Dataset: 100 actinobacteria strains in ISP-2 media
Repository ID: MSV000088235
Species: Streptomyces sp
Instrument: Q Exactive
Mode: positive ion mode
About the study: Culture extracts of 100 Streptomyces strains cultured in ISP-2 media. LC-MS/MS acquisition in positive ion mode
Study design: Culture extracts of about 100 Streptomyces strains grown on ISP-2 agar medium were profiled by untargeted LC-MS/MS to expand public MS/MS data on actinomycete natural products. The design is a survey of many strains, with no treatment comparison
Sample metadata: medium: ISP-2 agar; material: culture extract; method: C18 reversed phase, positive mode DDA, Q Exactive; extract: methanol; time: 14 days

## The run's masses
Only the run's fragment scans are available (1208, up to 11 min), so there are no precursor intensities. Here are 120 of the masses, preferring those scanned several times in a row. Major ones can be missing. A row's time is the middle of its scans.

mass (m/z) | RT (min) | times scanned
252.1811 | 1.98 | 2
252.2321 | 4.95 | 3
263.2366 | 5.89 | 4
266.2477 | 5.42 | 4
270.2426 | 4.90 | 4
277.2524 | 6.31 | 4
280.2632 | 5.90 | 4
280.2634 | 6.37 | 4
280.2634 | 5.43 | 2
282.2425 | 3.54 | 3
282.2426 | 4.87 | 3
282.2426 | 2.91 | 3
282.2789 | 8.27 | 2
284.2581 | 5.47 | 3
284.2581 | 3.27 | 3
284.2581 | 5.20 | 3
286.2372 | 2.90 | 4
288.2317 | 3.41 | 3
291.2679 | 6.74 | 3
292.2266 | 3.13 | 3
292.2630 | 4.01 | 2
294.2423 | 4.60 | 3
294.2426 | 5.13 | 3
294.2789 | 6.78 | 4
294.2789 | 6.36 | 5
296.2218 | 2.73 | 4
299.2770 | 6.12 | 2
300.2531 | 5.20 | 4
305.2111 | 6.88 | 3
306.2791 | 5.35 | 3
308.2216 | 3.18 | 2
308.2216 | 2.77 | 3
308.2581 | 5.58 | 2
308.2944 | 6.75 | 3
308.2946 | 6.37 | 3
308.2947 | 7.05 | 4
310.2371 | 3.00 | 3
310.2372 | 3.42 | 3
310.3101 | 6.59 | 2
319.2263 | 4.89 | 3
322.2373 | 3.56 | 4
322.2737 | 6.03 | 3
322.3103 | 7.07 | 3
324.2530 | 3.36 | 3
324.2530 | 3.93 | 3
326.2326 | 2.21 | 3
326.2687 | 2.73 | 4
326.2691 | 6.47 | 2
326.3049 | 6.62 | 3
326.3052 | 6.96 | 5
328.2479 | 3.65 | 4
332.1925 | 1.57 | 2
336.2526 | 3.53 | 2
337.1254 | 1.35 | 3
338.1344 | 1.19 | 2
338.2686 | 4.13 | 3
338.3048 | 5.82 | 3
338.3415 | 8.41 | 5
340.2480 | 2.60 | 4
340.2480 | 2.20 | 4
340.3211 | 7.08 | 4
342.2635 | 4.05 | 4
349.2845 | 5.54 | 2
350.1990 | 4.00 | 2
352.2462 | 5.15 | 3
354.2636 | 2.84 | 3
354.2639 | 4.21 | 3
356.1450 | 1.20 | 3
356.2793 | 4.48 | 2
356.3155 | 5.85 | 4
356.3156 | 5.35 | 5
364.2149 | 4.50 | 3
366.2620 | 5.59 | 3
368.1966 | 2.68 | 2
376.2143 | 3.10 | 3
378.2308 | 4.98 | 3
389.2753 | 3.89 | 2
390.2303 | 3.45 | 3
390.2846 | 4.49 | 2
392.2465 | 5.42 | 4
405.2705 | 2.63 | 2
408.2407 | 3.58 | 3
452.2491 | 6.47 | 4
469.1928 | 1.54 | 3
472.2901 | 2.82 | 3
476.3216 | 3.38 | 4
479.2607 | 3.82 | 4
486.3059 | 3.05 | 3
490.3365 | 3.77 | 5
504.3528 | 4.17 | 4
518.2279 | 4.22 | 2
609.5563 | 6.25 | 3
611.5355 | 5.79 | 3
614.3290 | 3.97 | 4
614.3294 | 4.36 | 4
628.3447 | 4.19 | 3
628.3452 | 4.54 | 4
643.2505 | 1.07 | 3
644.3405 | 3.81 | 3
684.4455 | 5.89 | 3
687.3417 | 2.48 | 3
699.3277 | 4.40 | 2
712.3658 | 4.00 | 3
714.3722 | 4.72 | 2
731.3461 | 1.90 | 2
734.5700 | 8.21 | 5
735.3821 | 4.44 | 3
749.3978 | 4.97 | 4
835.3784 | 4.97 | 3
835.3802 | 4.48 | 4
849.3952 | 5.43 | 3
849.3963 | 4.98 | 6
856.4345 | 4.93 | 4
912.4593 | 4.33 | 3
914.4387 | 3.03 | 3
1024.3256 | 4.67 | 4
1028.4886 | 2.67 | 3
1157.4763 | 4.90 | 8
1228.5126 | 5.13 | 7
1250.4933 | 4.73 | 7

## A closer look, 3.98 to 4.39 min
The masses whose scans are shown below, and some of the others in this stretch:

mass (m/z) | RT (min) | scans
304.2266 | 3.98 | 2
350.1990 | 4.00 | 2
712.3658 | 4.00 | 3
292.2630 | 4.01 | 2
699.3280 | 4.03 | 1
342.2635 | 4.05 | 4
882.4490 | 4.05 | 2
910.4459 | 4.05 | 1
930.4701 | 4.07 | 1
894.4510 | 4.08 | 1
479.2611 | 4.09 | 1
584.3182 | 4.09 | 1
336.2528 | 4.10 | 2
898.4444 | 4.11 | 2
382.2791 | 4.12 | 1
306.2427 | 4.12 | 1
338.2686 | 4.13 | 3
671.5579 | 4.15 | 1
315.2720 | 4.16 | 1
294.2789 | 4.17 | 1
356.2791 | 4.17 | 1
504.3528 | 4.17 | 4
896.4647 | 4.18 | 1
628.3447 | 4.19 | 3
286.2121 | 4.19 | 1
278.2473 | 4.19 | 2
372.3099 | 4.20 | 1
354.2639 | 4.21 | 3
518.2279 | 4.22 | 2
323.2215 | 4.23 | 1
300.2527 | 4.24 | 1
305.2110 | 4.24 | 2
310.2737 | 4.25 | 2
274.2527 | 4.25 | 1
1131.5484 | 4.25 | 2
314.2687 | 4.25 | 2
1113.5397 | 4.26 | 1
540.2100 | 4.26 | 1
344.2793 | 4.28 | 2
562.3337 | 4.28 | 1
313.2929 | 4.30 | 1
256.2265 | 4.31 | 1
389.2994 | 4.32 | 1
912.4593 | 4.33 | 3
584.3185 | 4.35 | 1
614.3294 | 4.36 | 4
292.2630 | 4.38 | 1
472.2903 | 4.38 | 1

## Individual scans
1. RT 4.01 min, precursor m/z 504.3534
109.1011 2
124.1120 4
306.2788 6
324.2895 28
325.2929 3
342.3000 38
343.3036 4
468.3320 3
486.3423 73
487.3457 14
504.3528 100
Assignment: Likely formula C26H49NO8 ([M+H]+, ion C26H50NO8+). Confidence 0.86.
Peaks:
- 124.1120: C8H14N+
- 306.2788: C20H36NO+
- 324.2895: C20H38NO2+
- 342.3000: C20H40NO3+
- 468.3320: C26H46NO6+ (loss of 2 H2O)
- 486.3423: C26H48NO7+ (loss of H2O)
- 504.3528: C26H50NO8+ precursor

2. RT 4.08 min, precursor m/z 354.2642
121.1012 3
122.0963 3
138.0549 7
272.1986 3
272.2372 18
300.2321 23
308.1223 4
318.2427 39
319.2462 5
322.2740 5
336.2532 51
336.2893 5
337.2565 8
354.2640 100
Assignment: Ion formula C20H36NO4+; adduct and structure open. Confidence 0.96.
Peaks:
- 121.1012: C9H13+
- 122.0963: C8H12N+
- 138.0549: C7H8NO2+
- 272.2372: C19H30N+
- 300.2321: C20H30NO+ (loss of 3 H2O)
- 318.2427: C20H32NO2+ (loss of 2 H2O)
- 336.2532: C20H34NO3+ (loss of H2O)
- 354.2640: C20H36NO4+ precursor

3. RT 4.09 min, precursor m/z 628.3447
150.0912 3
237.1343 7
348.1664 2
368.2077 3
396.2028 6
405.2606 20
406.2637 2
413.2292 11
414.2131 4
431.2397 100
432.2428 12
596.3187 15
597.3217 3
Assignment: Ion formula probably C31H46N7O7+. A better scan would help confirm this. Confidence 0.77.
Peaks:
- 431.2397: C21H31N6O4+
- 596.3187: C30H42N7O6+ (loss of CH4O)

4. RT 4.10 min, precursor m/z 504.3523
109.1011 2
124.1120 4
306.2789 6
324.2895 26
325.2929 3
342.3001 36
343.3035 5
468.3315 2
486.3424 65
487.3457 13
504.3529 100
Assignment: Likely formula C26H49NO8 ([M+H]+, ion C26H50NO8+). Confidence 0.86.
Peaks:
- 124.1120: C8H14N+
- 306.2789: C20H36NO+
- 324.2895: C20H38NO2+
- 342.3001: C20H40NO3+
- 486.3424: C26H48NO7+ (loss of H2O)
- 504.3529: C26H50NO8+ precursor

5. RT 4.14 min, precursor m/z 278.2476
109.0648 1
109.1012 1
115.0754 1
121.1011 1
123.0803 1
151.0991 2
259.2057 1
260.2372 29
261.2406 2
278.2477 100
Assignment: Ion formula C18H32NO+; adduct and structure open. Confidence 0.98.
Peaks:
- 260.2372: C18H30N+ (loss of H2O)
- 278.2477: C18H32NO+ precursor

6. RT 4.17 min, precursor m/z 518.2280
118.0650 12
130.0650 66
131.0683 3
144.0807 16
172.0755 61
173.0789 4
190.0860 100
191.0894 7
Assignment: Small ions: 144.0807 C10H10N+, 130.0650 C9H8N+, 118.0650 C8H8N+. Possible markers: 130.0650 (indole methylene). Candidate ion formulas, none certain: C29H32N3O6+ 0.11. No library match.

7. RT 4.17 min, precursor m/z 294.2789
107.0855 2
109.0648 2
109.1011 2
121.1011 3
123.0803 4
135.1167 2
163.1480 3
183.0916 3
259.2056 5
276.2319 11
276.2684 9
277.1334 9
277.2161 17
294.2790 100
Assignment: Ion formula probably C19H36NO+.

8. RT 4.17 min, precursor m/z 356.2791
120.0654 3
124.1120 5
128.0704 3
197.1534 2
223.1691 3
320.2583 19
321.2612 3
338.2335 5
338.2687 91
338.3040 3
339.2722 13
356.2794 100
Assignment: Likely formula C20H37NO4 ([M+H]+, ion C20H38NO4+). Confidence 0.84.
Peaks:
- 124.1120: C8H14N+
- 320.2583: C20H34NO2+ (loss of 2 H2O)
- 338.2687: C20H36NO3+ (loss of H2O)
- 356.2794: C20H38NO4+ precursor

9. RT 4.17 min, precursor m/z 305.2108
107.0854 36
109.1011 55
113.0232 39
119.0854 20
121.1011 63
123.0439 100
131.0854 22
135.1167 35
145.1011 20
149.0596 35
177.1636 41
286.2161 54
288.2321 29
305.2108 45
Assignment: Ion formula C19H29O3+; adduct and structure open. Confidence 1.00.
Peaks:
- 107.0854: C8H11+
- 109.1011: C8H13+
- 113.0232: C5H5O3+
- 119.0854: C9H11+
- 121.1011: C9H13+
- 123.0439: C7H7O2+
- 131.0854: C10H11+
- 135.1167: C10H15+
- 145.1011: C11H13+
- 149.0596: C9H9O2+
- 177.1636: C13H21+
- 305.2108: C19H29O3+ precursor

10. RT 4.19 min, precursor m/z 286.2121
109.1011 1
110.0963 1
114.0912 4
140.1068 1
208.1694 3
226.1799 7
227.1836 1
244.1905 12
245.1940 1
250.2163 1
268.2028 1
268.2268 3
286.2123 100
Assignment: Candidate ion formulas, none certain: C14H28N3O3+ 0.88. Top candidate: [M+H]+ of C14H27N3O3. Assuming C14H28N3O3+: fragment formulas: 268.2028 C14H26N3O2+, 244.1905 C13H26NO3+, 226.1799 C13H24NO2+, 208.1694 C13H22NO+, 140.1068 C8H14NO+, 114.0912 C6H12NO+, 110.0963 C7H12N+, 109.1011 C8H13+. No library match.

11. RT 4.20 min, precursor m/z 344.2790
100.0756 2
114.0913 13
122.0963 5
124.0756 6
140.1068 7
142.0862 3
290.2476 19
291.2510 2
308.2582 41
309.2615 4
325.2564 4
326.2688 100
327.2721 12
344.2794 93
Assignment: Ion formula C19H38NO4+; adduct and structure open. Confidence 1.00.
Peaks:
- 114.0913: C6H12NO+
- 122.0963: C8H12N+
- 124.0756: C7H10NO+
- 140.1068: C8H14NO+
- 290.2476: C19H32NO+ (loss of 3 H2O)
- 308.2582: C19H34NO2+ (loss of 2 H2O)
- 326.2688: C19H36NO3+ (loss of H2O)
- 344.2794: C19H38NO4+ precursor

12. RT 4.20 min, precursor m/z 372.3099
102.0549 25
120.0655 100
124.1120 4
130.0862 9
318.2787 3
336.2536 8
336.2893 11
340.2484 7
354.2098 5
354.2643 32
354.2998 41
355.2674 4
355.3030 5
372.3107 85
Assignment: Ion formula C21H42NO4+; adduct and structure open. Confidence 1.00. Class: Carboxylic acids and derivatives.
Peaks:
- 102.0549: C4H8NO2+
- 120.0655: C4H10NO3+
- 130.0862: C6H12NO2+
- 336.2893: C21H38NO2+ (loss of 2 H2O)
- 354.2998: C21H40NO3+ (loss of H2O)
- 372.3107: C21H42NO4+ precursor

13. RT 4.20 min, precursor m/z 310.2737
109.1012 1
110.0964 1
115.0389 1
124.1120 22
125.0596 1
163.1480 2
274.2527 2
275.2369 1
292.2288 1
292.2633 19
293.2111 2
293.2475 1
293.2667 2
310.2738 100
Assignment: Ion formula C19H36NO2+; adduct and structure open. Confidence 1.00.
Peaks:
- 109.1012: C8H13+
- 110.0964: C7H12N+
- 124.1120: C8H14N+
- 125.0596: C7H9O2+
- 163.1480: C12H19+
- 274.2527: C19H32N+ (loss of 2 H2O)
- 275.2369: C19H31O+ (loss of H2O + NH3)
- 292.2633: C19H34NO+ (loss of H2O)
- 293.2475: C19H33O2+ (loss of NH3)
- 310.2738: C19H36NO2+ precursor

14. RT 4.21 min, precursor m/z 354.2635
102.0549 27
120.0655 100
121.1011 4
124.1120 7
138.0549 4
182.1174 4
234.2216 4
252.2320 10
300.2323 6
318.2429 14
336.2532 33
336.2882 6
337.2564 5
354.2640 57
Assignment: Ion formula C20H36NO4+; adduct and structure open. Possibly formed in the source. Confidence 1.00.
Peaks:
- 102.0549: C4H8NO2+
- 120.0655: C4H10NO3+
- 124.1120: C8H14N+
- 234.2216: C16H28N+
- 252.2320: C16H30NO+
- 300.2323: C20H30NO+ (loss of 3 H2O)
- 318.2429: C20H32NO2+ (loss of 2 H2O)
- 336.2532: C20H34NO3+ (loss of H2O)
- 354.2640: C20H36NO4+ precursor

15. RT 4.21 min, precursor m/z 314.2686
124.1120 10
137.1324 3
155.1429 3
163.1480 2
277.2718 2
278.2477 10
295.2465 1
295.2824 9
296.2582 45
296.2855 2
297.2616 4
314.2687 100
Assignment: Likely formula C18H35NO3 ([M+H]+, ion C18H36NO3+). Confidence 0.88.
Peaks:
- 124.1120: C8H14N+
- 137.1324: C10H17+
- 155.1429: C10H19O+
- 163.1480: C12H19+
- 278.2477: C18H32NO+ (loss of 2 H2O)
- 296.2582: C18H34NO2+ (loss of H2O)
- 314.2687: C18H36NO3+ precursor

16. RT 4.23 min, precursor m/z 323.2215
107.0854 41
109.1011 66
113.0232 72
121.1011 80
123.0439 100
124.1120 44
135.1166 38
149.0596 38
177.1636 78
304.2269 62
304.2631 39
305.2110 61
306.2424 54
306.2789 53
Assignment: Ion formula C19H31O4+; adduct and structure open. Confidence 0.97.
Peaks:
- 107.0854: C8H11+
- 109.1011: C8H13+
- 113.0232: C5H5O3+
- 121.1011: C9H13+
- 123.0439: C7H7O2+
- 135.1166: C10H15+
- 149.0596: C9H9O2+
- 177.1636: C13H21+
- 305.2110: C19H29O3+ (loss of H2O)

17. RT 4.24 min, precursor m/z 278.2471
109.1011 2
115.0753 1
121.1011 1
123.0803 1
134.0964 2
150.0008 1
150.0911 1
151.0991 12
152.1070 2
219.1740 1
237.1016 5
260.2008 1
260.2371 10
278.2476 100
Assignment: Ion formula C18H32NO+; adduct and structure open. Confidence 0.93.
Peaks:
- 109.1011: C8H13+
- 121.1011: C9H13+
- 123.0803: C8H11O+
- 134.0964: C9H12N+
- 150.0911: C9H12NO+
- 151.0991: C9H13NO+•
- 152.1070: C9H14NO+
- 219.1740: C15H23O+ (loss of C3H9N)
- 260.2371: C18H30N+ (loss of H2O)
- 278.2476: C18H32NO+ precursor

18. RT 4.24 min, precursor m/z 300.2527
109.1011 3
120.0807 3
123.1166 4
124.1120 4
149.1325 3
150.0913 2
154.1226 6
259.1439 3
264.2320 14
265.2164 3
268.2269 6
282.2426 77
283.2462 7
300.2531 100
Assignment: Likely formula C17H33NO3 ([M+H]+, ion C17H34NO3+). Confidence 0.81.
Peaks:
- 109.1011: C8H13+
- 123.1166: C9H15+
- 124.1120: C8H14N+
- 154.1226: C9H16NO+
- 264.2320: C17H30NO+ (loss of 2 H2O)
- 265.2164: C17H29O2+ (loss of H2O + NH3)
- 268.2269: C16H30NO2+ (loss of CH4O)
- 282.2426: C17H32NO2+ (loss of H2O)
- 300.2531: C17H34NO3+ precursor

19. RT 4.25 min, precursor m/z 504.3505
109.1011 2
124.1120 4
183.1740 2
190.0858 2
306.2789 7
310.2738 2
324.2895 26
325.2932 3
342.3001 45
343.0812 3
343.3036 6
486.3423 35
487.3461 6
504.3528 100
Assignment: Likely formula C26H49NO8 ([M+H]+, ion C26H50NO8+). Confidence 0.84.
Peaks:
- 109.1011: C8H13+
- 124.1120: C8H14N+
- 183.1740: C12H23O+
- 190.0858: C11H12NO2+
- 306.2789: C20H36NO+
- 310.2738: C19H36NO2+
- 324.2895: C20H38NO2+
- 342.3001: C20H40NO3+
- 486.3423: C26H48NO7+ (loss of H2O)
- 504.3528: C26H50NO8+ precursor

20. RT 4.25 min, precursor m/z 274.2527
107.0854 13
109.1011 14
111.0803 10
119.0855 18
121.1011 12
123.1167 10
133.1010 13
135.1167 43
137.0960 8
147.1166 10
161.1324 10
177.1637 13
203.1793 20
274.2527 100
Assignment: Candidate ion formulas, none certain: C19H32N+ 0.66. Top candidate: [M+H]+ of C19H31N. Assuming C19H32N+: peaks explained: 203.1793 C15H23+, 177.1637 C13H21+, 161.1324 C12H17+, 147.1166 C11H15+, 135.1167 C10H15+, 133.1010 C10H13+, 123.1167 C9H15+, 121.1011 C9H13+, 119.0855 C9H11+, 109.1011 C8H13+, 107.0854 C8H11+. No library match.

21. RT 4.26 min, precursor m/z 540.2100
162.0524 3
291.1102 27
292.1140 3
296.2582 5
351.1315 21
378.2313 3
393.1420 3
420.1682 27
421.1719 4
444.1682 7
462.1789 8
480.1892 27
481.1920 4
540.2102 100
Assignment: Ion formula probably C29H29F3N3O4+. Confidence 0.51.
Peaks:
- 162.0524: C7H7F3N+
- 291.1102: C16H14F3N2+
- 420.1682: C25H21F3N3+
- 444.1682: C27H21F3N3+
- 462.1789: C27H23F3N3O+ (loss of C2H6O3)
- 480.1892: C27H25F3N3O2+ (loss of C2H4O2)
- 540.2102: C29H29F3N3O4+ precursor

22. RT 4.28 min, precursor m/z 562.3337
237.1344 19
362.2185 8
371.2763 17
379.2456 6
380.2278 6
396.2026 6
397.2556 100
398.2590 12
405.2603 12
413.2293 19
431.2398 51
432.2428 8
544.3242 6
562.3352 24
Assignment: Ion formula probably C27H44N7O6+. Confidence 0.50.
Peaks:
- 362.2185: C18H28N5O3+
- 371.2763: C17H35N6O3+
- 379.2456: C18H31N6O3+
- 380.2278: C18H30N5O4+
- 397.2556: C18H33N6O4+
- 405.2603: C20H33N6O3+
- 413.2293: C21H29N6O3+
- 431.2398: C21H31N6O4+
- 544.3242: C27H42N7O5+ (loss of H2O)
- 562.3352: C27H44N7O6+ precursor

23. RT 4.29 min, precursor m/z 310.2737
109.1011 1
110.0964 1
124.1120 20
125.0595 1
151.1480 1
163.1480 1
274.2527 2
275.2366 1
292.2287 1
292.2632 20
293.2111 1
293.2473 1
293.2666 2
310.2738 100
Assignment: Ion formula C19H36NO2+; adduct and structure open. Confidence 1.00.
Peaks:
- 109.1011: C8H13+
- 110.0964: C7H12N+
- 124.1120: C8H14N+
- 151.1480: C11H19+
- 163.1480: C12H19+
- 274.2527: C19H32N+ (loss of 2 H2O)
- 275.2366: C19H31O+ (loss of H2O + NH3)
- 292.2632: C19H34NO+ (loss of H2O)
- 310.2738: C19H36NO2+ precursor

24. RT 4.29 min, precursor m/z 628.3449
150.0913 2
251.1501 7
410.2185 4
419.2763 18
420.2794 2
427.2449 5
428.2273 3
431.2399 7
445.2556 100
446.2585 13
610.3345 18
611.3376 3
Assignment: Ion formula probably C31H46N7O7+. Confidence 0.83.
Peaks:
- 431.2399: C21H31N6O4+
- 445.2556: C22H33N6O4+
- 610.3345: C31H44N7O6+ (loss of H2O)

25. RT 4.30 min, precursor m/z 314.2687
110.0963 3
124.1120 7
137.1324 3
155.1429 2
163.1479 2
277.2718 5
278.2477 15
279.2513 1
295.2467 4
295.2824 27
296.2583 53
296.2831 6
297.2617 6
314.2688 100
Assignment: Likely formula C18H35NO3 ([M+H]+, ion C18H36NO3+). Confidence 0.86.
Peaks:
- 110.0963: C7H12N+
- 124.1120: C8H14N+
- 137.1324: C10H17+
- 278.2477: C18H32NO+ (loss of 2 H2O)
- 296.2583: C18H34NO2+ (loss of H2O)
- 314.2688: C18H36NO3+ precursor

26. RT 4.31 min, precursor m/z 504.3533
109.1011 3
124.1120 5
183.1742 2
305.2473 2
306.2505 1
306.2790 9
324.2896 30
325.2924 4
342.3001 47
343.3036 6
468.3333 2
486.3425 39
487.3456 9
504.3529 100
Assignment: Likely formula C26H49NO8 ([M+H]+, ion C26H50NO8+). Confidence 0.85.
Peaks:
- 109.1011: C8H13+
- 124.1120: C8H14N+
- 183.1742: C12H23O+
- 306.2790: C20H36NO+
- 324.2896: C20H38NO2+
- 342.3001: C20H40NO3+
- 486.3425: C26H48NO7+ (loss of H2O)
- 504.3529: C26H50NO8+ precursor

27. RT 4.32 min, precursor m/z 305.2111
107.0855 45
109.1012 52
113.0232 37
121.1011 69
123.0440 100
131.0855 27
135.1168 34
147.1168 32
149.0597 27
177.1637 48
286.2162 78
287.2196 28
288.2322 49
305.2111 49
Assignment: Small ions: 147.1168 C11H15+, 135.1168 C10H15+, 131.0855 C10H11+, 121.1011 C9H13+, 113.0232 C5H5O3+, 109.1012 C8H13+, 107.0855 C8H11+. No confident formula. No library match.

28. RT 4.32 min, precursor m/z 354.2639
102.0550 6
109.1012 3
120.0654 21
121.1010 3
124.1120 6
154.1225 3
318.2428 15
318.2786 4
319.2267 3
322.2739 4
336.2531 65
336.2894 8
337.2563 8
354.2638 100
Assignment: Ion formula C20H36NO4+; adduct and structure open. Confidence 1.00.
Peaks:
- 102.0550: C4H8NO2+
- 109.1012: C8H13+
- 120.0654: C4H10NO3+
- 121.1010: C9H13+
- 124.1120: C8H14N+
- 154.1225: C9H16NO+
- 318.2428: C20H32NO2+ (loss of 2 H2O)
- 319.2267: C20H31O3+ (loss of H2O + NH3)
- 336.2531: C20H34NO3+ (loss of H2O)
- 354.2638: C20H36NO4+ precursor

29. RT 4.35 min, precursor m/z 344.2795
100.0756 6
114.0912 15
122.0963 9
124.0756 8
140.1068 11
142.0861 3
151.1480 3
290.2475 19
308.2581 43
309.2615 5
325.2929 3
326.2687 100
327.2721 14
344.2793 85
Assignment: Ion formula C19H38NO4+; adduct and structure open. Confidence 1.00.
Peaks:
- 100.0756: C5H10NO+
- 114.0912: C6H12NO+
- 122.0963: C8H12N+
- 124.0756: C7H10NO+
- 140.1068: C8H14NO+
- 290.2475: C19H32NO+ (loss of 3 H2O)
- 308.2581: C19H34NO2+ (loss of 2 H2O)
- 326.2687: C19H36NO3+ (loss of H2O)
- 344.2793: C19H38NO4+ precursor

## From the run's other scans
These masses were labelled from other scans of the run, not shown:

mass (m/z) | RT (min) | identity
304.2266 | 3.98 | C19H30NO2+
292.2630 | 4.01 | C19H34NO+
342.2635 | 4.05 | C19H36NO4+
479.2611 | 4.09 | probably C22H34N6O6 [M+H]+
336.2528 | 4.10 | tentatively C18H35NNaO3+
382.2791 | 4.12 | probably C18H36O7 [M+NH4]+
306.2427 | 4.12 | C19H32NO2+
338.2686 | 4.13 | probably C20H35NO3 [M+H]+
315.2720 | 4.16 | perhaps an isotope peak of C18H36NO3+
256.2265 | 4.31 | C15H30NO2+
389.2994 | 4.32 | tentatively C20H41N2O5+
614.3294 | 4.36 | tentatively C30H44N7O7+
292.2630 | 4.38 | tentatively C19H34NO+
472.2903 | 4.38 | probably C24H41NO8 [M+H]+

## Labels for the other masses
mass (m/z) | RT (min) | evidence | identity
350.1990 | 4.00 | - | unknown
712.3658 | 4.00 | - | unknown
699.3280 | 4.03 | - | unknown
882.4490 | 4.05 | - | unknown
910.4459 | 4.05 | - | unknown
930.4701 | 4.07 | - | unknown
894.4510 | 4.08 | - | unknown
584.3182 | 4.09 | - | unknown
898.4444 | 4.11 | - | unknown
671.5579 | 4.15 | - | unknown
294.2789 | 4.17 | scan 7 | tentatively C19H36NO+
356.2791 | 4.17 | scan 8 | probably C20H37NO4 [M+H]+
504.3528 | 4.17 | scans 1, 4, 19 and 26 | probably C26H49NO8 [M+H]+
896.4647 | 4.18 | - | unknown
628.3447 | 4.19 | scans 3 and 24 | tentatively C31H46N7O7+
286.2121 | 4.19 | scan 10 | unknown
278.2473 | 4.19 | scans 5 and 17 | C18H32NO+
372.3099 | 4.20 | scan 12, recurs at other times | C21H42NO4+ (perhaps background, or a peak's tail)
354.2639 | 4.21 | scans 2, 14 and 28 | C20H36NO4+
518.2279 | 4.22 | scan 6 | unknown
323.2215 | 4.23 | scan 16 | C19H31O4+
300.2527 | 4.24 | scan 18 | probably C17H33NO3 [M+H]+
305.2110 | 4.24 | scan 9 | C19H29O3+
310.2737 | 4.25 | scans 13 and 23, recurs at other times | C19H36NO2+ (perhaps background, or a peak's tail)
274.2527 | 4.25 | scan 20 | unknown
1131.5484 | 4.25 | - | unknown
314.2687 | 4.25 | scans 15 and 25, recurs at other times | probably C18H35NO3 [M+H]+ (perhaps background, or a peak's tail)
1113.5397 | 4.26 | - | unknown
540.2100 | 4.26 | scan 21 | tentatively C29H29F3N3O4+
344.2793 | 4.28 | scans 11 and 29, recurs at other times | C19H38NO4+ (perhaps background, or a peak's tail)
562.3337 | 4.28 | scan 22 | tentatively C27H44N7O6+
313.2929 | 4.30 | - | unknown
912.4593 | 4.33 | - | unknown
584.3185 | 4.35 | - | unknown